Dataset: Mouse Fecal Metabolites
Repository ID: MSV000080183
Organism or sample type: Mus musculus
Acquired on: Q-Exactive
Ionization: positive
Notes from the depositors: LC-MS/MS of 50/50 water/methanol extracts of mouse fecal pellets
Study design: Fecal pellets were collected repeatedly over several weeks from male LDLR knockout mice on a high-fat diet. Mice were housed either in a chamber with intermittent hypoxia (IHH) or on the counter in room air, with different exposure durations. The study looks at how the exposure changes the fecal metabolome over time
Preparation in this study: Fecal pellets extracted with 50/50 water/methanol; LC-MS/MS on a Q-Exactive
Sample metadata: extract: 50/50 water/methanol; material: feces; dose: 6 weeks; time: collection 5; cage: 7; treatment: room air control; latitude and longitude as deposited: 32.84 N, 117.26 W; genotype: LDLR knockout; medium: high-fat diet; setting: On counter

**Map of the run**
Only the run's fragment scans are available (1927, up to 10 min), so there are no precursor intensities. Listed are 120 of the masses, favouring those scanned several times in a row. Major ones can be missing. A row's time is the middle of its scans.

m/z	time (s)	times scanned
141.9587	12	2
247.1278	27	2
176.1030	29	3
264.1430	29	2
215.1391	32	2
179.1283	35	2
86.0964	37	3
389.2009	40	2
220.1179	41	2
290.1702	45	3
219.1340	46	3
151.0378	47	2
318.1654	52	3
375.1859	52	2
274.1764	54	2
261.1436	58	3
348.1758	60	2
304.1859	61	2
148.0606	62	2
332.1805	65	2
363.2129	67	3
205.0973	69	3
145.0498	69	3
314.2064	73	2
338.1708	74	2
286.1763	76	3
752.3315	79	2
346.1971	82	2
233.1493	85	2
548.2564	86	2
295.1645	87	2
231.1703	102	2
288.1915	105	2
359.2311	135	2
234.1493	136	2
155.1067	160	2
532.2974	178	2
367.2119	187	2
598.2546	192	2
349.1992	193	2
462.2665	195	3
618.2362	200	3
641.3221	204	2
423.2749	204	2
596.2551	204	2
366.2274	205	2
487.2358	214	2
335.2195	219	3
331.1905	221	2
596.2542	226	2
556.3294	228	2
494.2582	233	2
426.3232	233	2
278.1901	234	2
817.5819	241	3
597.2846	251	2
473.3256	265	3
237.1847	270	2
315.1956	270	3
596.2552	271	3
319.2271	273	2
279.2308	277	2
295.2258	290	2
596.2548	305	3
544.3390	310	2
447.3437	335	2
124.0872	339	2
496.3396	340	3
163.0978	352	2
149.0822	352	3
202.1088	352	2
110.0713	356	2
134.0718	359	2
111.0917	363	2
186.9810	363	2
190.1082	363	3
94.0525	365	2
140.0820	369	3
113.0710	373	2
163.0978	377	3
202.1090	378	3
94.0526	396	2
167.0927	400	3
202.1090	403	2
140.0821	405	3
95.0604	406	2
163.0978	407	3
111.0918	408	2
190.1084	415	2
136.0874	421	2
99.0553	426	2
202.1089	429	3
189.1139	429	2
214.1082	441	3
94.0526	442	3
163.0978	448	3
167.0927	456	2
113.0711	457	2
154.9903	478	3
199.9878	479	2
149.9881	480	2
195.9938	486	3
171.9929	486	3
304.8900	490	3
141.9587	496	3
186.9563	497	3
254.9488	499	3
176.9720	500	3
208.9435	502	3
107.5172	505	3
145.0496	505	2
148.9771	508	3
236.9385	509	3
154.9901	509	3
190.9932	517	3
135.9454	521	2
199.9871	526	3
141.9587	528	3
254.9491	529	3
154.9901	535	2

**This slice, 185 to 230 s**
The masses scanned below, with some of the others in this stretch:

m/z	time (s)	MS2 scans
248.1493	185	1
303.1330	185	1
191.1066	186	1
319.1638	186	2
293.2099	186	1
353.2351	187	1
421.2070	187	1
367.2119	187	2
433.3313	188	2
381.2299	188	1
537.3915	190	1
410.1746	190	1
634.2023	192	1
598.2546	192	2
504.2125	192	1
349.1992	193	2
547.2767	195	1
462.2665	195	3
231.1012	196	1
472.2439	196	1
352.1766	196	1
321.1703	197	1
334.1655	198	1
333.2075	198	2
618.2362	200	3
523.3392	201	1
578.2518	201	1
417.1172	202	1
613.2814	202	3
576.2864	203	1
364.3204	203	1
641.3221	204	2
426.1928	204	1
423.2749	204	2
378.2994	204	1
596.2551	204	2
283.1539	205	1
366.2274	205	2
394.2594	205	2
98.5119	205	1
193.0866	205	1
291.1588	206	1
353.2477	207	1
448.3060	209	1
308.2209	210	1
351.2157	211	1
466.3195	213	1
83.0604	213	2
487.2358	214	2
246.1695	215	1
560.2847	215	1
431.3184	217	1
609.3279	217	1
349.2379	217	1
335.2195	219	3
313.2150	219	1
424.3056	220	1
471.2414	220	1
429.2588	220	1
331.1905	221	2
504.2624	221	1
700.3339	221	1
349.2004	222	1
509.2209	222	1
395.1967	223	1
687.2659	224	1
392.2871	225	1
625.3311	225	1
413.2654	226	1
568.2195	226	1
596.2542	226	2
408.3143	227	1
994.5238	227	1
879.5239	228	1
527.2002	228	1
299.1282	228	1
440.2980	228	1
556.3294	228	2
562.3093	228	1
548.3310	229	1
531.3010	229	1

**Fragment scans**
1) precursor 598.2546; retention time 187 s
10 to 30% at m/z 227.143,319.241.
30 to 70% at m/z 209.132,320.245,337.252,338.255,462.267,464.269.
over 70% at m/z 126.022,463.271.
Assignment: No annotation.

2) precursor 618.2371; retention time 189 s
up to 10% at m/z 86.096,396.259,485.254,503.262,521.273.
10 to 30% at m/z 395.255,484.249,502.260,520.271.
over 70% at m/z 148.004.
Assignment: [M+Na]+ of C26H45NO10S2; a weak lead is 3-Sulfocholyltaurine, CC(CCC(=O)NCCS(=O)(=O)O)C1CCC2C3C(O)CC4CC(OS(=O)(=O)O)CCC4(C)C3CC(O)C12C or something close to it. Likely class: Steroids and steroid derivatives.
Candidates for C26H45NO10S2 [M+Na]+, with the chance of each:
3-Sulfocholyltaurine, CC(CCC(=O)NCCS(=O)(=O)O)C1CCC2C3C(O)CC4CC(OS(=O)(=O)O)CCC4(C)C3CC(O)C12C, p=0.14
CC(CCC(=O)NCCS(=O)(=O)O)C1CCC2C3C(OS(=O)(=O)O)CC4CC(O)CCC4(C)C3CC(O)C12C, p=0.09
CC(CCC(=O)NCCS(=O)(=O)O)C1CCC2C3C(OS(=O)(=O)O)C(O)C4CC(O)CCC4(C)C3CCC12C, p=0.07
none of these, p=0.70
Peak formulas, by exact mass:
520.271 C26H43NNaO6S+ loss of H2O4S
86.096 C5H12N+

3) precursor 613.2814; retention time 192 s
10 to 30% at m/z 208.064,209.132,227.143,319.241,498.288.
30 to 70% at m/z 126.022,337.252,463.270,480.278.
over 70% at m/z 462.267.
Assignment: [M+NH4]+ of C26H45NO10S2; a weak lead is 3-Sulfocholyltaurine, CC(CCC(=O)NCCS(=O)(=O)O)C1CCC2C3C(O)CC4CC(OS(=O)(=O)O)CCC4(C)C3CC(O)C12C or something close to it.
Candidates for C26H45NO10S2 [M+NH4]+, with the chance of each:
3-Sulfocholyltaurine, CC(CCC(=O)NCCS(=O)(=O)O)C1CCC2C3C(O)CC4CC(OS(=O)(=O)O)CCC4(C)C3CC(O)C12C, p=0.28
CC(CCC(=O)NCCS(=O)(=O)O)C1CCC2C3C(OS(=O)(=O)O)CC4CC(O)CCC4(C)C3CC(O)C12C, p=0.14
CC(CCC(=O)NCCS(=O)(=O)O)C1CCC2C3C(O)CC4CC(O)CCC4(C)C3CC(OS(=O)(=O)O)C12C (in silico), p=0.03
none of these, p=0.55
Peak formulas, by exact mass:
480.278 C22H42NO10+
462.267 C22H40NO9+
227.143 C16H19O+
208.064 C7H14NO4S+
126.022 C2H8NO3S+

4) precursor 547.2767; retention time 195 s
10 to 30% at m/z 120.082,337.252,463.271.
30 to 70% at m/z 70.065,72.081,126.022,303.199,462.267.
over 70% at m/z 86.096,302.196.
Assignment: Small ions: 86.096 C5H12N+, 72.081 C4H10N+, 70.065 C4H8N+.

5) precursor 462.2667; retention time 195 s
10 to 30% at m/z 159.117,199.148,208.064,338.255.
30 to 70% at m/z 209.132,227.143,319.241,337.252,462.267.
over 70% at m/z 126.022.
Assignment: Tentative composition C26H40NO4S+.
Peak formulas, by exact mass:
462.267 C26H40NO4S+ (precursor)
337.252 C24H33O+
319.241 C24H31+
227.143 C16H19O+
209.132 C16H17+
208.064 C7H14NO4S+
199.148 C15H19+
159.117 C12H15+
126.022 C2H8NO3S+

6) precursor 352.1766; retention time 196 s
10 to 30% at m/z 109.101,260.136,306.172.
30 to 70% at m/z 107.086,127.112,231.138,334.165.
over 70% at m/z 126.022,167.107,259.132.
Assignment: Ion C15H30NO6S+, likely [M+H]+ of C15H29NO6S; structure open.
Candidates for C15H29NO6S [M+H]+, with the chance of each:
O=C(O)CCCCCCCCCCCC(=O)NCCS(=O)(=O)O (in silico), p=0.16
none of these, p=0.84
Peak formulas, by exact mass:
306.172 C14H28NO4S+ loss of CH2O2
167.107 C10H15O2+
127.112 C8H15O+
126.022 C2H8NO3S+
109.101 C8H13+
107.086 C8H11+

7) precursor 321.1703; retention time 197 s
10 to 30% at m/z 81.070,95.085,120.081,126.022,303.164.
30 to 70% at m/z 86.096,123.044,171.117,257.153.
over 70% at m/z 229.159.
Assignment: Mass differences fit CH2O2 + H2O to 257.153. Small ions: 171.117 C13H15+, 120.081 C8H10N+, 95.085 C7H11+, 86.096 C5H12N+, 81.070 C6H9+.

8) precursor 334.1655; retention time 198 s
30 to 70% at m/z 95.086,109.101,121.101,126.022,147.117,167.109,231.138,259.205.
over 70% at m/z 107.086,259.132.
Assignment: Comes out with scan 6, and the two masses fit one molecule, C15H29NO6S, as [M+H]+ there and [M+H-H2O]+ here. From this scan alone: Tentative composition C18H24NO5+. A better scan would help confirm this.
Peak formulas, by exact mass:
259.132 C16H19O3+ loss of C2H5NO2
231.138 C15H19O2+
147.117 C11H15+
121.101 C9H13+
109.101 C8H13+
107.086 C8H11+
95.086 C7H11+

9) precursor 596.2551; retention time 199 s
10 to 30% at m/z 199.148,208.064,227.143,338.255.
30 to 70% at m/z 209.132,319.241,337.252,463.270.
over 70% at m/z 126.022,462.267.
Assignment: Comes out with scan 2, and together they fit one molecule, C26H45NO10S2, as [M+Na]+ there and [M+H]+ here. [M+H]+ of C26H45NO10S2; a weak lead is 3-Sulfocholyltaurine, CC(CCC(=O)NCCS(=O)(=O)O)C1CCC2C3C(O)CC4CC(OS(=O)(=O)O)CCC4(C)C3CC(O)C12C or something close to it. Likely class: Steroids and steroid derivatives.
Candidates for C26H45NO10S2 [M+H]+, with the chance of each:
3-Sulfocholyltaurine, CC(CCC(=O)NCCS(=O)(=O)O)C1CCC2C3C(O)CC4CC(OS(=O)(=O)O)CCC4(C)C3CC(O)C12C, p=0.40
CC(CCC(=O)NCCS(=O)(=O)O)C1CCC2C3C(OS(=O)(=O)O)CC4CC(O)CCC4(C)C3CC(O)C12C, p=0.13
CC(CCC(=O)NCCS(=O)(=O)O)C1CCC2C3C(OS(=O)(=O)O)C(O)C4CC(O)CCC4(C)C3CCC12C, p=0.06
none of these, p=0.41
Peak formulas, by exact mass:
462.267 C22H40NO9+
337.252 C24H33O+
319.241 C24H31+
227.143 C16H19O+
209.132 C16H17+
208.064 C7H14NO4S+
199.148 C15H19+
126.022 C2H8NO3S+

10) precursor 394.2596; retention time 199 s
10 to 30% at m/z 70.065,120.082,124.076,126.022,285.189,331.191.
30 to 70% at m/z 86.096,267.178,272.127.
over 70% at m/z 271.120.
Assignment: Composition C22H36NO5+; not identified further. A better scan would help confirm this. Much of the strong signal is not assigned to this ion.

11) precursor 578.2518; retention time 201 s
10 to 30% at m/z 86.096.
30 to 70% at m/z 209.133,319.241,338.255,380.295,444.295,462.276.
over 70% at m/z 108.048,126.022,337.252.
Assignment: Small ions: 86.096 C5H12N+.

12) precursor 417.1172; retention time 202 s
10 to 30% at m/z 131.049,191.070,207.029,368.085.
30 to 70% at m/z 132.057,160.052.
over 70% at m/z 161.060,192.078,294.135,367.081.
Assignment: Ranked ion formulas (unconfirmed): C18H21F3N2O4P+, score 0.82. If right, neutral C18H20F3N2O4P, [M+H]+.

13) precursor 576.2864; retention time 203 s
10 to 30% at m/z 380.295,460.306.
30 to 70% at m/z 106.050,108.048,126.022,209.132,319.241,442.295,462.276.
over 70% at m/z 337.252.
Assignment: Small ions: 106.050 C3H8NO3+.

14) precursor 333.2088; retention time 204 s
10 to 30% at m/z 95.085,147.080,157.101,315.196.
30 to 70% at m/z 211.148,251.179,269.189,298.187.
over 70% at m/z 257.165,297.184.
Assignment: Small ions: 157.101 C12H13+, 95.085 C7H11+.

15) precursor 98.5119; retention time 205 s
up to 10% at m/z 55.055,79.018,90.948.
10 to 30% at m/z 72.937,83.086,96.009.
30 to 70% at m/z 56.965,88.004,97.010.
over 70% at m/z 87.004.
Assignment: No confident match or formula.

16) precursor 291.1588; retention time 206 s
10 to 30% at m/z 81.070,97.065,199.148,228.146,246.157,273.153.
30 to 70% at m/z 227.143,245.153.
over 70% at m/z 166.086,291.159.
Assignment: Ion C17H23O4+, likely [M+H]+ of C17H22O4; structure open.
Peak formulas, by exact mass:
291.159 C17H23O4+ (precursor)
245.153 C16H21O2+ loss of CH2O2
227.143 C16H19O+ loss of CH2O2 + H2O
199.148 C15H19+ loss of C2H4O4
97.065 C6H9O+
81.070 C6H9+

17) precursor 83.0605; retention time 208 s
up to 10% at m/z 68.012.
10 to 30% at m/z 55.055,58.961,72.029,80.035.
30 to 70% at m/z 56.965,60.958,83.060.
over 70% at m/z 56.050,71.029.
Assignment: Composition C4H7N2+; not identified further. A better scan would help confirm this. Much of the strong signal is not assigned to this ion.

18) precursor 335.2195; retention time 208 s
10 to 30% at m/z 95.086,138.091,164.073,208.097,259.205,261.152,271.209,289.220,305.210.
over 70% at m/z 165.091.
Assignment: Ion C20H31O4+, likely [M+H]+ of C20H30O4; structure open.
Peak formulas, by exact mass:
305.210 C19H29O3+ loss of CH2O
259.205 C18H27O+ loss of C2H4O3
165.091 C10H13O2+
95.086 C7H11+

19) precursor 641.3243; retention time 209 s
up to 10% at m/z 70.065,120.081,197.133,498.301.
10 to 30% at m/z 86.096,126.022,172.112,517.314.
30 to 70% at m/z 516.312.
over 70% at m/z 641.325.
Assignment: Small ions: 172.112 C12H14N+, 120.081 C8H10N+, 86.096 C5H12N+, 70.065 C4H8N+.

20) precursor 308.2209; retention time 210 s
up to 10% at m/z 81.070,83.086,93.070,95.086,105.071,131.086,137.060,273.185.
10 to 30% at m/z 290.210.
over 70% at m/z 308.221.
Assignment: Composition C18H30NO3+; not identified further. A better scan would help confirm this.
Peak formulas, by exact mass:
308.221 C18H30NO3+ (precursor)
290.210 C18H28NO2+ loss of H2O
273.185 C18H25O2+ loss of H2O + NH3
137.060 C8H9O2+
131.086 C10H11+
105.071 C8H9+
95.086 C7H11+
93.070 C7H9+
83.086 C6H11+
81.070 C6H9+

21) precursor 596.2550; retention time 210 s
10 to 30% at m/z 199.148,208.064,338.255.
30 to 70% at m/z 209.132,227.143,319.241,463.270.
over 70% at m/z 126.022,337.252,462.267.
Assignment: This mass peaks at the same time as that of scan 2, and the two masses fit one molecule, C26H45NO10S2, as [M+Na]+ there and [M+H]+ here. [M+H]+ of C26H45NO10S2; a weak lead is 3-Sulfocholyltaurine, CC(CCC(=O)NCCS(=O)(=O)O)C1CCC2C3C(O)CC4CC(OS(=O)(=O)O)CCC4(C)C3CC(O)C12C or something close to it. Likely class: Steroids and steroid derivatives.
Candidates for C26H45NO10S2 [M+H]+, with the chance of each:
3-Sulfocholyltaurine, CC(CCC(=O)NCCS(=O)(=O)O)C1CCC2C3C(O)CC4CC(OS(=O)(=O)O)CCC4(C)C3CC(O)C12C, p=0.40
CC(CCC(=O)NCCS(=O)(=O)O)C1CCC2C3C(OS(=O)(=O)O)CC4CC(O)CCC4(C)C3CC(O)C12C, p=0.13
CC(CCC(=O)NCCS(=O)(=O)O)C1CCC2C3C(OS(=O)(=O)O)C(O)C4CC(O)CCC4(C)C3CCC12C, p=0.06
none of these, p=0.41
Peak formulas, by exact mass:
462.267 C22H40NO9+
337.252 C24H33O+
319.241 C24H31+
227.143 C16H19O+
209.132 C16H17+
208.064 C7H14NO4S+
199.148 C15H19+
126.022 C2H8NO3S+

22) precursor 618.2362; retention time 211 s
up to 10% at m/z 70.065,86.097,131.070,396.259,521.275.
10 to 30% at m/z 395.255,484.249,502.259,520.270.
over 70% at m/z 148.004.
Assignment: [M+Na]+ of C26H45NO10S2; a weak lead is CC(CCC(=O)NCCS(=O)(=O)O)C1CCC2C3C(OS(=O)(=O)O)C(O)C4CC(O)CCC4(C)C3CCC12C or something close to it.
Peak formulas, by exact mass:
520.270 C26H43NNaO6S+ loss of H2O4S
131.070 C6H11O3+
86.097 C5H12N+
70.065 C4H8N+

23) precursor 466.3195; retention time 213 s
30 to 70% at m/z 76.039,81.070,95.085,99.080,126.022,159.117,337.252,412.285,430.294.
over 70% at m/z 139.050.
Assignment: Composition C26H44NO6+; not identified further.
Peak formulas, by exact mass:
430.294 C26H40NO4+ loss of 2 H2O
412.285 C26H38NO3+ loss of 3 H2O
337.252 C24H33O+
159.117 C12H15+
99.080 C6H11O+
95.085 C7H11+
81.070 C6H9+
76.039 C2H6NO2+

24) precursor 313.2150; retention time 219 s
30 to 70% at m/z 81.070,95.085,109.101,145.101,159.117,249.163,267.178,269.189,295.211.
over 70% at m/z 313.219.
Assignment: Small ions: 159.117 C12H15+, 145.101 C11H13+, 109.101 C8H13+, 95.085 C7H11+, 81.070 C6H9+.

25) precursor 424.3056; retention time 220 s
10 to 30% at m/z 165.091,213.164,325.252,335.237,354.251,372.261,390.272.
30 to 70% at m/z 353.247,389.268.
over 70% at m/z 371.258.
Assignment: [M+NH4]+ of C24H38O5; probably 3-alpha-7-beta-12-keto, CC(CCC(=O)O)C1CCC2C3C(O)CC4CC(O)CCC4(C)C3CC(=O)C12C or a near isomer. Likely class: Steroids and steroid derivatives.
Candidates for C24H38O5 [M+NH4]+, with the chance of each:
3-alpha-7-beta-12-keto, CC(CCC(=O)O)C1CCC2C3C(O)CC4CC(O)CCC4(C)C3CC(=O)C12C, p=0.47
CC(CCC(=O)O)C1CCC2C3C(=O)C(O)C4CC(O)CCC4(C)C3CCC12C, p=0.05
3alpha,12beta-Dihydroxy-11-oxo-5beta-cholan-24-oic Acid, CC(CCC(=O)O)C1CCC2C3CCC4CC(O)CCC4(C)C3C(=O)C(O)C12C, p=0.04
CC(CCC(=O)O)C1CCC2C3OC(=O)CC4CC(O)CCC4(C)C3CCC12C, p=0.03
CC(CCC(=O)O)C1CC(=O)C2C3CCC4CC(O)CCC4(C)C3CC(O)C12C, p=0.03
none of these, p=0.38
Peak formulas, by exact mass:
389.268 C24H37O4+ loss of H2O + NH3
371.258 C24H35O3+ loss of 2 H2O + NH3
353.247 C24H33O2+
335.237 C24H31O+
325.252 C23H33O+
213.164 C16H21+
165.091 C10H13O2+

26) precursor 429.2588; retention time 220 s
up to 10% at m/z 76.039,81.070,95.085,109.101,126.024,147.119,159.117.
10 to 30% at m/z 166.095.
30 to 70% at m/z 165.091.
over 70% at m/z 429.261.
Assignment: Appears at about the same time as scan 25, and the two masses fit one molecule, C24H38O5, as [M+NH4]+ there and [M+Na]+ here. So this ion is probably C24H38NaO5+.
Peak formulas, by exact mass:
429.261 C24H38NaO5+ (precursor)
165.091 C10H13O2+
159.117 C12H15+
109.101 C8H13+
95.085 C7H11+
81.070 C6H9+

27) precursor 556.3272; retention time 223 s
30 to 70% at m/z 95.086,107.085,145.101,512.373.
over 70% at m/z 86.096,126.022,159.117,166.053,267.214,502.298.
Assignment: Ion C29H50NO7S+, likely [M+H]+ of C29H49NO7S; structure open. Likely class: Steroids and steroid derivatives. A better scan would help confirm this.
Peak formulas, by exact mass:
502.298 C29H44NO4S+ loss of 3 H2O
267.214 C17H31S+
166.053 C5H12NO3S+
159.117 C12H15+
145.101 C11H13+
126.022 C2H8NO3S+
107.085 C8H11+
95.086 C7H11+
86.096 C5H12N+

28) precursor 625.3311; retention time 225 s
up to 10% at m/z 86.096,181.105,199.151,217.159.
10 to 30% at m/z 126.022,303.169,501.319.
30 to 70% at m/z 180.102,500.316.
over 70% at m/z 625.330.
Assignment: Small ions: 86.096 C5H12N+.

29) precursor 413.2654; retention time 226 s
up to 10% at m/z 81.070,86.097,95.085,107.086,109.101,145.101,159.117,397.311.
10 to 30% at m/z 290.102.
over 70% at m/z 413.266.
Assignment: Small ions: 159.117 C12H15+, 145.101 C11H13+, 109.101 C8H13+, 107.086 C8H11+, 95.085 C7H11+, 86.097 C5H12N+, 81.070 C6H9+.

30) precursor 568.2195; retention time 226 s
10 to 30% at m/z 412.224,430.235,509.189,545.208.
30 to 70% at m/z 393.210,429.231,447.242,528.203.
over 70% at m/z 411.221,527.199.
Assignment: No confident match or formula.

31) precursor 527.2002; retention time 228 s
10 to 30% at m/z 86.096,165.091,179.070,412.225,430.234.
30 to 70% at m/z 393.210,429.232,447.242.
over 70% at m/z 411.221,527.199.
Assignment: Mass differences fit SO3 to 447.242. Small ions: 86.096 C5H12N+.

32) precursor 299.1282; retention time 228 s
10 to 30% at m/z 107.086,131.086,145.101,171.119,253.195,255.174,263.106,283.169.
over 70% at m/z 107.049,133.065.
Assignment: Likely Enterolactone, O=C1OCC(Cc2cccc(O)c2)C1Cc1cccc(O)c1 (C18H18O4, [M+H]+). Likely class: Furanoid lignans.
Candidates for C18H18O4 [M+H]+, with the chance of each:
Enterolactone, O=C1OCC(Cc2cccc(O)c2)C1Cc1cccc(O)c1, p=0.75
4,5-bis[(3-hydroxyphenyl)methyl]oxolan-3-one, O=C1COC(Cc2cccc(O)c2)C1Cc1cccc(O)c1, p=0.04
none of these, p=0.21
Peak formulas, by exact mass:
263.106 C18H15O2+ loss of 2 H2O
145.101 C11H13+
133.065 C9H9O+
131.086 C10H11+
107.086 C8H11+
107.049 C7H7O+ from *Cc1cccc(O)c1

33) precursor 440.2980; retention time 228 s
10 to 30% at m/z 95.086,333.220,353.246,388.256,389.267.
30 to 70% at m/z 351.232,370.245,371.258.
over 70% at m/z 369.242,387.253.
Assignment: Ion C24H42NO6+, likely [M+NH4]+ of C24H38O6; structure open.

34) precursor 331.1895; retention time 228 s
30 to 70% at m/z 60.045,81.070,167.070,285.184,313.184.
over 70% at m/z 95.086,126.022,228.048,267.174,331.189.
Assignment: Composition C20H27O4+; not identified further.
Peak formulas, by exact mass:
331.189 C20H27O4+ (precursor)
285.184 C19H25O2+ loss of CH2O2
267.174 C19H23O+ loss of CH2O2 + H2O
167.070 C9H11O3+
95.086 C7H11+
81.070 C6H9+

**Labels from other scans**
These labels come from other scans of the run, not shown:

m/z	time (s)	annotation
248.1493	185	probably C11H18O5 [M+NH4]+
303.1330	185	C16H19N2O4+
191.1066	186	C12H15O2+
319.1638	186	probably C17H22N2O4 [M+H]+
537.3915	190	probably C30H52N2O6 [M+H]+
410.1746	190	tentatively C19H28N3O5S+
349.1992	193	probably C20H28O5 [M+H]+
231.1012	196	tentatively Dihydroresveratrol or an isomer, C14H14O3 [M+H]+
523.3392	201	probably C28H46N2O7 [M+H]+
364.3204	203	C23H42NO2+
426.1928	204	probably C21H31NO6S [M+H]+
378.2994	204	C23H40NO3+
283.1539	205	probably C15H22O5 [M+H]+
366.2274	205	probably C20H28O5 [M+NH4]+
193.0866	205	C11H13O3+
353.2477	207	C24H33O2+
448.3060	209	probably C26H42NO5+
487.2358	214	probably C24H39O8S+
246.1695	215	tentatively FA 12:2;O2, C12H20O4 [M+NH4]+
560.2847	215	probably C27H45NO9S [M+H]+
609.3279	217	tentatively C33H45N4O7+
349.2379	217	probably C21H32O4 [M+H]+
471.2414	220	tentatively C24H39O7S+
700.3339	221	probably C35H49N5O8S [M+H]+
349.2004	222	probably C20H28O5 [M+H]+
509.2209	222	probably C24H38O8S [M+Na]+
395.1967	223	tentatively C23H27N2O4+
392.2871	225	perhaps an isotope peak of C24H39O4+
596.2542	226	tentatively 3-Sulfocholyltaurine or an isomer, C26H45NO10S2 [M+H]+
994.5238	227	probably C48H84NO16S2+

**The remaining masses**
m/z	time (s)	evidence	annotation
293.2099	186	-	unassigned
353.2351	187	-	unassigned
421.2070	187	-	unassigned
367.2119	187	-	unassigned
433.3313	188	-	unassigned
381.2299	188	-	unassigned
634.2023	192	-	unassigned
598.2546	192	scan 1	unassigned
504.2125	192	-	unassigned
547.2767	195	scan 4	unassigned
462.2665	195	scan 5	tentatively C26H40NO4S+
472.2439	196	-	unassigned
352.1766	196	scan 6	probably C15H29NO6S [M+H]+
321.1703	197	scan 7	unassigned
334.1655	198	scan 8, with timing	tentatively C18H24NO5+, though it may just be [M+H-H2O]+ of the molecule that gives 352.1766 (C15H29NO6S)
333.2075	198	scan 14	unassigned
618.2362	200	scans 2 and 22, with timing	probably [M+Na]+ of the molecule that gives 596.2551 (tentatively 3-Sulfocholyltaurine or an isomer)
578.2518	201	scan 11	unassigned
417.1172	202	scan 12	unassigned
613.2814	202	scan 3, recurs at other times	tentatively 3-Sulfocholyltaurine or an isomer, C26H45NO10S2 [M+NH4]+ (perhaps background, or a peak's tail)
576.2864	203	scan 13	unassigned
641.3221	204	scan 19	unassigned
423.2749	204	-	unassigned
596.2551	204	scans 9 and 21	tentatively 3-Sulfocholyltaurine or an isomer, C26H45NO10S2 [M+H]+
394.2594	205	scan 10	probably C22H36NO5+ (the spectrum may be mixed)
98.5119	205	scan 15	unassigned
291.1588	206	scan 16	probably C17H22O4 [M+H]+
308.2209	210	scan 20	probably C18H30NO3+
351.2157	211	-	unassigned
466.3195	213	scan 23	C26H44NO6+
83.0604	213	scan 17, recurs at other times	probably C4H7N2+ (the spectrum may be mixed) (perhaps background, or a peak's tail)
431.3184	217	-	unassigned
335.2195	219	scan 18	probably C20H30O4 [M+H]+
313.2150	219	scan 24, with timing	probably [M+H-2H2O]+ of the molecule that gives 349.2379 (C21H32O4)
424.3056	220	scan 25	likely 3-alpha-7-beta-12-keto or an isomer, C24H38O5 [M+NH4]+
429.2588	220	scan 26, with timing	probably [M+Na]+ of the molecule that gives 424.3056 (likely 3-alpha-7-beta-12-keto or an isomer)
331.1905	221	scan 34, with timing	probably [M+H-H2O]+ of the molecule that gives 349.2004 (C20H28O5)
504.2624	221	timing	probably [M+NH4]+ of the molecule that gives 509.2209 (C24H38O8S)
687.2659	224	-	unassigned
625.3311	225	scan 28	unassigned
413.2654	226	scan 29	unassigned
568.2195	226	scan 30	unassigned
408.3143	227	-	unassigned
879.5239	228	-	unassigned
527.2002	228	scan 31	unassigned
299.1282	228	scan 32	likely Enterolactone, C18H18O4 [M+H]+
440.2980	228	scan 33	probably C24H38O6 [M+NH4]+
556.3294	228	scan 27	probably C29H49NO7S [M+H]+
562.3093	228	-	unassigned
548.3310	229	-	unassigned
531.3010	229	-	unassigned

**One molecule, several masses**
- At 204 s, 2 masses probably come from one molecule, tentatively 3-Sulfocholyltaurine or an isomer (C26H45NO10S2): 596.2551 [M+H]+ and 618.2362 [M+Na]+.
- At 217 s, 2 masses probably come from one molecule, C21H32O4: 349.2379 [M+H]+ and 313.2150 [M+H-2H2O]+.
- At 220 s, 2 masses probably come from one molecule, likely 3-alpha-7-beta-12-keto or an isomer (C24H38O5): 424.3056 [M+NH4]+ and 429.2588 [M+Na]+.
- At 222 s, 2 masses probably come from one molecule, C20H28O5: 349.2004 [M+H]+ and 331.1905 [M+H-H2O]+.
- At 222 s, 2 masses probably come from one molecule, C24H38O8S: 509.2209 [M+Na]+ and 504.2624 [M+NH4]+.